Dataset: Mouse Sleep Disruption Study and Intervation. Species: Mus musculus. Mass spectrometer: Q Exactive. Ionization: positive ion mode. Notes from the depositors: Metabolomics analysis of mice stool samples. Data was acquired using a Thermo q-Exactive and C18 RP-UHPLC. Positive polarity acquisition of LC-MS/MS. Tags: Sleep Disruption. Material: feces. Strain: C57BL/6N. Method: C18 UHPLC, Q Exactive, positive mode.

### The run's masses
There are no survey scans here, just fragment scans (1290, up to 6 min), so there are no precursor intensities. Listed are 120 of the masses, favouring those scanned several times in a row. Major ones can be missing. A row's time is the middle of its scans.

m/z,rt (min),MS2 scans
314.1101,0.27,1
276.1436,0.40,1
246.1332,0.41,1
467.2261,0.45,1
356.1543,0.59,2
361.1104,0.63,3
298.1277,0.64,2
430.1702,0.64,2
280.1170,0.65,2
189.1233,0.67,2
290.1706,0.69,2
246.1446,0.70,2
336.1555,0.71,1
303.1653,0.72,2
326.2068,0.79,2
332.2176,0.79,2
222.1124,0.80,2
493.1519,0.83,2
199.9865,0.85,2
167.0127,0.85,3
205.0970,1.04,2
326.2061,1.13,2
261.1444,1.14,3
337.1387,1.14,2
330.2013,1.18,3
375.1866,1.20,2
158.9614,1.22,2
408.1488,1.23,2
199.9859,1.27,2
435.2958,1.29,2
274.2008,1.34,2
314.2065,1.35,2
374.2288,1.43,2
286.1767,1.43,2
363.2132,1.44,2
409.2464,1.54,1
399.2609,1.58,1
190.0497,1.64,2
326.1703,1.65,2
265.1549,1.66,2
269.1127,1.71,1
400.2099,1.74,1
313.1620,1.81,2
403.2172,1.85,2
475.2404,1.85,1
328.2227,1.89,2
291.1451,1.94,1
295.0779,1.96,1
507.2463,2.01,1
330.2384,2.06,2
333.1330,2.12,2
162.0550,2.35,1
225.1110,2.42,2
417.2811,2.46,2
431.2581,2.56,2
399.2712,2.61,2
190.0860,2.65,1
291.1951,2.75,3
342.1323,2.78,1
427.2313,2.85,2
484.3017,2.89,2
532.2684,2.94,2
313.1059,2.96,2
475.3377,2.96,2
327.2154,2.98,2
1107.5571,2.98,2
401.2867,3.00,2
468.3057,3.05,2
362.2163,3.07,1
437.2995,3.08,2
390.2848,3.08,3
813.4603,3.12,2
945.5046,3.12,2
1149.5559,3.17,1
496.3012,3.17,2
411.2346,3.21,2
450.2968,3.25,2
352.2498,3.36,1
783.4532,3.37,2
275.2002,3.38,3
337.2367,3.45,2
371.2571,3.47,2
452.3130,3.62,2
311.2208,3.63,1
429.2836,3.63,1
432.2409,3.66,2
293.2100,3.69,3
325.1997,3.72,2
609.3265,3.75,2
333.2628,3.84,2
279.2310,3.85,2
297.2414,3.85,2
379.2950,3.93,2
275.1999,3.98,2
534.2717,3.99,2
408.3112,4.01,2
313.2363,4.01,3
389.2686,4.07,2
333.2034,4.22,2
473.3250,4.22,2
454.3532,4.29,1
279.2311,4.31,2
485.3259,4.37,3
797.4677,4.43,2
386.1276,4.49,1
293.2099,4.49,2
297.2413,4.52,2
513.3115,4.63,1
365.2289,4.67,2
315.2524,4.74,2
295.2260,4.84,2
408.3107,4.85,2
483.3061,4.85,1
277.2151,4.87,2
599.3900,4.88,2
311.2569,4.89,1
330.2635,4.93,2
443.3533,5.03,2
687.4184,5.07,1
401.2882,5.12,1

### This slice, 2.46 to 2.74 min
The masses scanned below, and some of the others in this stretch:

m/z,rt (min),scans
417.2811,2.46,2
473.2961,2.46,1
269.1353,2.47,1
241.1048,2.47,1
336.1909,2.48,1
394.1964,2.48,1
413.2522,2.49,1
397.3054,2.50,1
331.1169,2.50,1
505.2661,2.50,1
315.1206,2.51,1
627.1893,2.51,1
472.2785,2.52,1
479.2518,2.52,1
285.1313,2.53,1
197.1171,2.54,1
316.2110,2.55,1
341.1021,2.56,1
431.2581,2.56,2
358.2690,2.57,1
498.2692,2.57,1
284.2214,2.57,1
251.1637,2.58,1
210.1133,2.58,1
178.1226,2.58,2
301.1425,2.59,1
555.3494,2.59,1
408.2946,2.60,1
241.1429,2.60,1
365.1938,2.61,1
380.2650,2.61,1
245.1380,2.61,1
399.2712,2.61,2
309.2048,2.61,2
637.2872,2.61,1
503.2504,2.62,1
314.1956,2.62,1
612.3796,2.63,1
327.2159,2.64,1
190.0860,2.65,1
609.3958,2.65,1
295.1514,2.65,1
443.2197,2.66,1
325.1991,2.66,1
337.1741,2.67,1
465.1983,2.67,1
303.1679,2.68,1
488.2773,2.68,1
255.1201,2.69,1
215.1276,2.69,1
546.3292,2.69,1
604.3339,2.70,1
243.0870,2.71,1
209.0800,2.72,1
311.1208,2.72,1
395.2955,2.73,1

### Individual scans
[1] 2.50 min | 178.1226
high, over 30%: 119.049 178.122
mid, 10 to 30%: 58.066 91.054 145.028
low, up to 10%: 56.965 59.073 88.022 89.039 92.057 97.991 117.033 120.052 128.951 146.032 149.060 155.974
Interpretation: Ion C11H16NO+, likely [M]+ of C11H16NO; structure open. This scan alone may not settle the call.
Peak assignments: 58.066: C3H8N+; 91.054: C7H7+; 119.049: C8H7O+; 178.122: C11H16NO+ precursor
Candidates for C11H16NO [M]+, with the chance of each: 0.23 (3-formylphenyl)methyl-trimethylazanium, C[N+](C)(C)Cc1cccc(C=O)c1; 0.13 trimethyl(phenacyl)azanium, C[N+](C)(C)CC(=O)c1ccccc1; 0.08 (2-formylphenyl)methyl-trimethylazanium, C[N+](C)(C)Cc1ccccc1C=O; 0.03 (4-formylphenyl)methyl-trimethylazanium, C[N+](C)(C)Cc1ccc(C=O)cc1; 0.53 other

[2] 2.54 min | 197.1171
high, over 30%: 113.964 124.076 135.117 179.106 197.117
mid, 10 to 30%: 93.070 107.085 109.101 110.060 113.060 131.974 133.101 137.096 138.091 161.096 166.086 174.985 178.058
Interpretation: Ion formula C11H17O3+; adduct and structure open.
Peak assignments: 93.070: C7H9+; 107.085: C8H11+; 109.101: C8H13+; 113.060: C6H9O2+; 133.101: C10H13+; 135.117: C10H15+; 137.096: C9H13O+; 161.096: C11H13O+; 179.106: C11H15O2+; 197.117: C11H17O3+ precursor

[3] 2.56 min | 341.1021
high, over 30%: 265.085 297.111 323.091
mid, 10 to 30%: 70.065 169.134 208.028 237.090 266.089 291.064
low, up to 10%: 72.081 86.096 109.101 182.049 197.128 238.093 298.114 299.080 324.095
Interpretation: Mass differences fit H2O to 323.091, CO2 to 297.111. Low-mass fragments fit 169.134 C9H17N2O+, 86.096 C5H12N+, 70.065 C4H8N+. Ranked ion formulas (unconfirmed): C12H17N6O4S+ 0.40. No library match.

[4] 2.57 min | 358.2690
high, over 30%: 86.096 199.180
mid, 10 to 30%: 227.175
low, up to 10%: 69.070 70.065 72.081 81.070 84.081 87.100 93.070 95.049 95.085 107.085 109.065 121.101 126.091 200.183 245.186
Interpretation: Ion C18H36N3O4+, likely [M+H]+ of C18H35N3O4; structure open.
Peak assignments: 69.070: C5H9+; 70.065: C4H8N+; 72.081: C4H10N+; 81.070: C6H9+; 84.081: C5H10N+; 86.096: C5H12N+; 95.085: C7H11+; 126.091: C7H12NO+; 199.180: C11H23N2O+; 227.175: C12H23N2O2+; 245.186: C12H25N2O3+
Candidates for C18H35N3O4 [M+H]+, with the chance of each: 0.15 Leu-leu-leu, CC(C)CC(N)C(=O)NC(CC(C)C)C(=O)NC(CC(C)C)C(=O)O; 0.04 Ile-Ile-Ile, CCC(C)C(N)C(=O)NC(C(=O)NC(C(=O)O)C(C)CC)C(C)CC; 0.81 other

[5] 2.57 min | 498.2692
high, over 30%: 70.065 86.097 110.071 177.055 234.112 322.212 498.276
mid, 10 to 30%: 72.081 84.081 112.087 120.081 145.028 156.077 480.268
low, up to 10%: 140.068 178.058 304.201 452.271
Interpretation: Low-mass fragments fit 120.081 C8H10N+, 86.097 C5H12N+, 84.081 C5H10N+, 72.081 C4H10N+, 70.065 C4H8N+. Formula: undetermined. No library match.

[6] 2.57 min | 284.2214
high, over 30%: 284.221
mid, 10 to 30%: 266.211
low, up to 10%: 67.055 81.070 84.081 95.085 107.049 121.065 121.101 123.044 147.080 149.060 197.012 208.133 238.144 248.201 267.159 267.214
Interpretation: Ion C16H30NO3+, likely [M+H]+ of C16H29NO3; structure open.
Peak assignments: 67.055: C5H7+; 81.070: C6H9+; 84.081: C5H10N+; 95.085: C7H11+; 107.049: C7H7O+; 121.065: C8H9O+; 121.101: C9H13+; 123.044: C7H7O2+; 147.080: C10H11O+; 149.060: C9H9O2+; 248.201: C16H26NO+; 266.211: C16H28NO2+; 284.221: C16H30NO3+ precursor

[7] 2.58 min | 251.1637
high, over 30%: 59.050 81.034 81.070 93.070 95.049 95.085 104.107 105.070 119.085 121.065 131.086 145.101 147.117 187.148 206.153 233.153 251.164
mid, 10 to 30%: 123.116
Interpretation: Mass differences fit H2O to 233.153, CH2O2 + H2O to 187.148. Low-mass fragments fit 147.117 C11H15+, 145.101 C11H13+, 131.086 C10H11+, 123.116 C9H15+, 119.085 C9H11+, 105.070 C8H9+, 104.107 C5H14NO+, 95.085 C7H11+, 93.070 C7H9+, 81.070 C6H9+, 59.050 C3H7O+. Formula: undetermined. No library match.

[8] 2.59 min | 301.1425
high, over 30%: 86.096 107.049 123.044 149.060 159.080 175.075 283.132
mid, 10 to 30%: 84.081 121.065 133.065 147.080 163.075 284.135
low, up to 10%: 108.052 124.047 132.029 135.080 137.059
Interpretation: Mass differences fit H2O to 283.132. Low-mass fragments fit 86.096 C5H12N+, 84.081 C5H10N+. Formula: undetermined. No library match.

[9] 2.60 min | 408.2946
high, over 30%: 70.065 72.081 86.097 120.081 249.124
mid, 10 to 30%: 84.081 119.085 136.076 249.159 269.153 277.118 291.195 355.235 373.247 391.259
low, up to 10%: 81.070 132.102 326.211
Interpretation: Low-mass fragments fit 120.081 C8H10N+, 119.085 C9H11+, 86.097 C5H12N+, 84.081 C5H10N+, 81.070 C6H9+, 72.081 C4H10N+, 70.065 C4H8N+. Ranked ion formulas (unconfirmed): C20H42NO7+ 0.36. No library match.

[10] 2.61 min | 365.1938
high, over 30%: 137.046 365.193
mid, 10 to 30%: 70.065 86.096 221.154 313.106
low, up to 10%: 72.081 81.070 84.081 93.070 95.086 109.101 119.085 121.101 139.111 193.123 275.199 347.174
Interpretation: Low-mass fragments fit 121.101 C9H13+, 119.085 C9H11+, 109.101 C8H13+, 95.086 C7H11+, 93.070 C7H9+, 86.096 C5H12N+, 84.081 C5H10N+, 81.070 C6H9+, 72.081 C4H10N+, 70.065 C4H8N+. Formula: undetermined. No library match.

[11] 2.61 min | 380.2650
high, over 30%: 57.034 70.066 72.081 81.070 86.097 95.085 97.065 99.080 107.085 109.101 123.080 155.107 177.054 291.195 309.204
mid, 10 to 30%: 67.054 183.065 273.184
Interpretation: Best ion formula, uncertain: C18H38NO7+.
Peak assignments: 57.034: C3H5O+; 67.054: C5H7+; 81.070: C6H9+; 95.085: C7H11+; 97.065: C6H9O+; 99.080: C6H11O+; 107.085: C8H11+; 109.101: C8H13+; 123.080: C8H11O+; 155.107: C9H15O2+; 177.054: C10H9O3+; 183.065: C9H11O4+; 291.195: C18H27O3+; 309.204: C18H29O4+

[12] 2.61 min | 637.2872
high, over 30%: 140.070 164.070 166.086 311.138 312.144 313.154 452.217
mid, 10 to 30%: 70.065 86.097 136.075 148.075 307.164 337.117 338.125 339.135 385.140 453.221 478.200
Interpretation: Best ion formula, uncertain: C33H41N4O9+.
Peak assignments: 70.065: C4H8N+; 86.097: C5H12N+; 136.075: C8H10NO+; 140.070: C7H10NO2+; 148.075: C9H10NO+; 164.070: C9H10NO2+; 166.086: C9H12NO2+; 307.164: C16H23N2O4+; 311.138: C18H19N2O3+; 313.154: C18H21N2O3+; 337.117: C19H17N2O4+; 338.125: C16H20NO7+; 339.135: C19H19N2O4+; 385.140: C20H21N2O6+; 452.217: C25H30N3O5+

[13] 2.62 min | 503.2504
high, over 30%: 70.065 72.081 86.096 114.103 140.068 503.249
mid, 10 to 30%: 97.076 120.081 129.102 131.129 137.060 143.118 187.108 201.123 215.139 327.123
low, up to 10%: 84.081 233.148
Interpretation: Low-mass fragments fit 131.129 C5H15N4+, 120.081 C8H10N+, 97.076 C5H9N2+, 86.096 C5H12N+, 84.081 C5H10N+, 72.081 C4H10N+, 70.065 C4H8N+. Formula: undetermined. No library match.

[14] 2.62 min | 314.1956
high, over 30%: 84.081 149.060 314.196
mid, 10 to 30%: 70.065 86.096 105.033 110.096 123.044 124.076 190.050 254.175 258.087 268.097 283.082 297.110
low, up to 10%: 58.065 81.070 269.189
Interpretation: Mass differences fit C2H4O2 to 254.175. Ranked ion formulas (unconfirmed): C16H28NO5+ 0.80. The first would be C16H27NO5 as [M+H]+. If C16H28NO5+: peaks explained: 254.175 C14H24NO3+, 149.060 C9H9O2+, 124.076 C7H10NO+, 123.044 C7H7O2+, 110.096 C7H12N+, 105.033 C7H5O+, 86.096 C5H12N+, 84.081 C5H10N+, 81.070 C6H9+, 70.065 C4H8N+, 58.065 C3H8N+. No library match.

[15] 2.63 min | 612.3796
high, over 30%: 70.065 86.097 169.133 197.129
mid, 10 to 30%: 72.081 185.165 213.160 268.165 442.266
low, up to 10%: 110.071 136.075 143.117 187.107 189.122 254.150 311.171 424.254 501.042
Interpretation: Low-mass fragments fit 86.097 C5H12N+, 72.081 C4H10N+, 70.065 C4H8N+. Formula: undetermined. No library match.

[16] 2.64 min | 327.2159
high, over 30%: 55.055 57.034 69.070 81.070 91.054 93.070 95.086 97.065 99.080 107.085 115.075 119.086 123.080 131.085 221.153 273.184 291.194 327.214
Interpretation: Mass differences fit 2 H2O to 291.194, 3 H2O to 273.184. Low-mass fragments fit 131.085 C10H11+, 119.086 C9H11+, 107.085 C8H11+, 95.086 C7H11+, 93.070 C7H9+, 91.054 C7H7+, 81.070 C6H9+, 69.070 C5H9+, 57.034 C3H5O+, 55.055 C4H7+. Formula: undetermined. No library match.

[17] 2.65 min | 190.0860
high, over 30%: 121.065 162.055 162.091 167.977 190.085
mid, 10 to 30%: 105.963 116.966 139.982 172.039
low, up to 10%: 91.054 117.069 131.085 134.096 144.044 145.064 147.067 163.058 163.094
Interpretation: Best ion formula, uncertain: C11H12NO2+.
Peak assignments: 91.054: C7H7+; 117.069: C9H9+; 121.065: C8H9O+; 131.085: C10H11+; 134.096: C9H12N+; 144.044: C9H6NO+; 145.064: C10H9O+; 162.055: C9H8NO2+; 162.091: C10H12NO+; 190.085: C11H12NO2+ precursor

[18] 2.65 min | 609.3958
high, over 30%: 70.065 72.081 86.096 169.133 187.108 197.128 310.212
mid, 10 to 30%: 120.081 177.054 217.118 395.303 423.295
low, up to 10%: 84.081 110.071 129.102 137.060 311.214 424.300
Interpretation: Best ion formula, uncertain: C30H53N6O7+.
Peak assignments: 70.065: C4H8N+; 72.081: C4H10N+; 84.081: C5H10N+; 86.096: C5H12N+; 110.071: C5H8N3+; 120.081: C8H10N+; 129.102: C6H13N2O+; 137.060: C8H9O2+; 169.133: C9H17N2O+; 177.054: C10H9O3+; 187.108: C8H15N2O3+; 197.128: C10H17N2O2+; 310.212: C16H28N3O3+
Candidates for C30H52N6O7 [M+H]+, with the chance of each: 0.06 CCC(C)C(N)C(=O)NC(CC(C)C)C(=O)N1CCCC1C(=O)NC(C(=O)N1CCCC1C(=O)NC(C)C(=O)O)C(C)C; 0.04 CCC(C)C(NC(=O)C(CC(C)C)NC(=O)C(NC(=O)C1CCCN1)C(C)C)C(=O)N1CCCC1C(=O)NC(C)C(=O)O; 0.03 CC(C)CC(NC(=O)C(C)NC(=O)C1CCCN1C(=O)C(CC(C)C)NC(=O)C(N)C(C)C)C(=O)N1CCCC1C(=O)O; 0.03 CC(C)CC(N)C(=O)NC(CC(C)C)C(=O)N1CCCC1C(=O)NC(C(=O)NC(C)C(=O)N1CCCC1C(=O)O)C(C)C (in silico); 0.84 other

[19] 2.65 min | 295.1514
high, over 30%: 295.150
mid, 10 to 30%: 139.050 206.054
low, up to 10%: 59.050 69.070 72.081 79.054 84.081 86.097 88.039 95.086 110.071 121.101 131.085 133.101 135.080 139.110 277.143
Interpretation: Low-mass fragments fit 133.101 C10H13+, 131.085 C10H11+, 121.101 C9H13+, 95.086 C7H11+, 88.039 C3H6NO2+, 86.097 C5H12N+, 84.081 C5H10N+, 79.054 C6H7+, 72.081 C4H10N+, 69.070 C5H9+, 59.050 C3H7O+. Formula: undetermined. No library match.

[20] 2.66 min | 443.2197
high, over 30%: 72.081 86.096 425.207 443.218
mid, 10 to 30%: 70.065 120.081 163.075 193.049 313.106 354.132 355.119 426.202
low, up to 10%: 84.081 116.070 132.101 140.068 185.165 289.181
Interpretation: Best ion formula, uncertain: C24H31N2O6+.
Peak assignments: 70.065: C4H8N+; 72.081: C4H10N+; 84.081: C5H10N+; 86.096: C5H12N+; 116.070: C5H10NO2+; 120.081: C8H10N+; 132.101: C6H14NO2+; 163.075: C10H11O2+; 185.165: C10H21N2O+; 193.049: C10H9O4+; 289.181: C18H25O3+; 313.106: C18H17O5+; 354.132: C20H20NO5+; 355.119: C20H19O6+; 425.207: C24H29N2O5+; 443.218: C24H31N2O6+ precursor

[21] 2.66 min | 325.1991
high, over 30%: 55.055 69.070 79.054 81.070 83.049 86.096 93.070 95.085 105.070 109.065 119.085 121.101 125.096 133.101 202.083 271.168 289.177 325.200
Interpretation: Mass differences fit 2 H2O to 289.177, 3 H2O to 271.168. Low-mass fragments fit 133.101 C10H13+, 121.101 C9H13+, 119.085 C9H11+, 105.070 C8H9+, 95.085 C7H11+, 93.070 C7H9+, 86.096 C5H12N+, 81.070 C6H9+, 79.054 C6H7+, 69.070 C5H9+, 55.055 C4H7+. Formula: undetermined. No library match.

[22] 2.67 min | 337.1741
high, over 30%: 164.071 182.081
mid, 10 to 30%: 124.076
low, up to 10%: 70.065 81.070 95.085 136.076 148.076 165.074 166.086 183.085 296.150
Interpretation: Ion C17H25N2O5+, likely [M+H]+ of C17H24N2O5; structure open. This scan alone may not settle the call.
Peak assignments: 70.065: C4H8N+; 124.076: C7H10NO+; 136.076: C8H10NO+; 148.076: C9H10NO+; 164.071: C9H10NO2+; 166.086: C9H12NO2+; 182.081: C9H12NO3+

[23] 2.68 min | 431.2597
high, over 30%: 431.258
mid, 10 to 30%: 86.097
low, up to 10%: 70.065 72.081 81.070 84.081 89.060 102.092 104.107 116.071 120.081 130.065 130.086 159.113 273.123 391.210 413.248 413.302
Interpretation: Mass differences fit H2O to 413.248. Low-mass fragments fit 130.065 C9H8N+, 120.081 C8H10N+, 116.071 C5H10NO2+, 104.107 C5H14NO+, 89.060 C4H9O2+, 86.097 C5H12N+, 84.081 C5H10N+, 81.070 C6H9+, 72.081 C4H10N+, 70.065 C4H8N+. Formula: undetermined. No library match.

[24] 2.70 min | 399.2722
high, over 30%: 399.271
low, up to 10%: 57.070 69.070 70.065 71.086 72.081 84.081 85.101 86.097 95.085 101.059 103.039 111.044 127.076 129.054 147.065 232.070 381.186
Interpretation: Low-mass fragments fit 103.039 C4H7O3+, 95.085 C7H11+, 86.097 C5H12N+, 85.101 C6H13+, 84.081 C5H10N+, 72.081 C4H10N+, 71.086 C5H11+, 70.065 C4H8N+, 69.070 C5H9+, 57.070 C4H9+. Formula: undetermined. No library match.

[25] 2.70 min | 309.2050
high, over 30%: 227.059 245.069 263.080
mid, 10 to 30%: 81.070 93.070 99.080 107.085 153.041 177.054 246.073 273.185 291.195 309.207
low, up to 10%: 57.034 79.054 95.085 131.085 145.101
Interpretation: Ion formula C18H29O4+; adduct and structure open. Much of the strong signal is not assigned to this ion.

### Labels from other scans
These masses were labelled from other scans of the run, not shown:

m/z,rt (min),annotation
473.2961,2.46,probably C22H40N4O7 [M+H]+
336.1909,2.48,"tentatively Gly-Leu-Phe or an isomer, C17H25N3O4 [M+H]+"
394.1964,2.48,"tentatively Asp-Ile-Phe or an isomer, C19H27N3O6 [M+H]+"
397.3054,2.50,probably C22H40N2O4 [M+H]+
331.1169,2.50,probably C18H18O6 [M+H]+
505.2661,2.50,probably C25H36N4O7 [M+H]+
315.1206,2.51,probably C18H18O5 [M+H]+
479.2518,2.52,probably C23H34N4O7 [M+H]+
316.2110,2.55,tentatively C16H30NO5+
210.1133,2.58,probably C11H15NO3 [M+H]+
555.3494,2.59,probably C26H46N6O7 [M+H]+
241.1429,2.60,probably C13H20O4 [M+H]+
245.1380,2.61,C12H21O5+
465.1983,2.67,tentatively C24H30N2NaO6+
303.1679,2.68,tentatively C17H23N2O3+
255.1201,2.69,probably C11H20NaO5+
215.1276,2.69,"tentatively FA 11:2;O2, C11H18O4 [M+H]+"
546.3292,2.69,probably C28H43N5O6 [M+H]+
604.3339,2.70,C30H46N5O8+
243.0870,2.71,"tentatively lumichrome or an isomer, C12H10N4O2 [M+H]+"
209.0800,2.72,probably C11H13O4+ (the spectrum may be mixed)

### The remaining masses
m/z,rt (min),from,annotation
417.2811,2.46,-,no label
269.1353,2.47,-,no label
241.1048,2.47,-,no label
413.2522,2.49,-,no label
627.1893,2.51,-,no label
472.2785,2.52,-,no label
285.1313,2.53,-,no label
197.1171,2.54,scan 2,C11H17O3+
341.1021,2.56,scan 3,no label
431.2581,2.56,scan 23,no label
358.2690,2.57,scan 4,probably C18H35N3O4 [M+H]+
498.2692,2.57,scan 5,no label
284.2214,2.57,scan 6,probably C16H29NO3 [M+H]+
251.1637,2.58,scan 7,no label
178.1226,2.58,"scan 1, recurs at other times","probably C11H16NO [M]+ (perhaps background, or a peak's tail)"
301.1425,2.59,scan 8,no label
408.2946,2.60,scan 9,no label
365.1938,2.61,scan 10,no label
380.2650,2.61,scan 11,tentatively C18H38NO7+
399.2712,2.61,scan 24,no label
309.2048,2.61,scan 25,probably C18H29O4+ (the spectrum may be mixed)
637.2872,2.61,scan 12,tentatively C33H41N4O9+
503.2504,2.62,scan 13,no label
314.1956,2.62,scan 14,no label
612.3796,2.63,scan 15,no label
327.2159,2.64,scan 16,no label
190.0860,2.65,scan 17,tentatively C11H12NO2+
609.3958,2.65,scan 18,tentatively C30H53N6O7+
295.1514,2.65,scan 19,no label
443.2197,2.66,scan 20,tentatively C24H31N2O6+
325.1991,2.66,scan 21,no label
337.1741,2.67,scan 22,probably C17H24N2O5 [M+H]+
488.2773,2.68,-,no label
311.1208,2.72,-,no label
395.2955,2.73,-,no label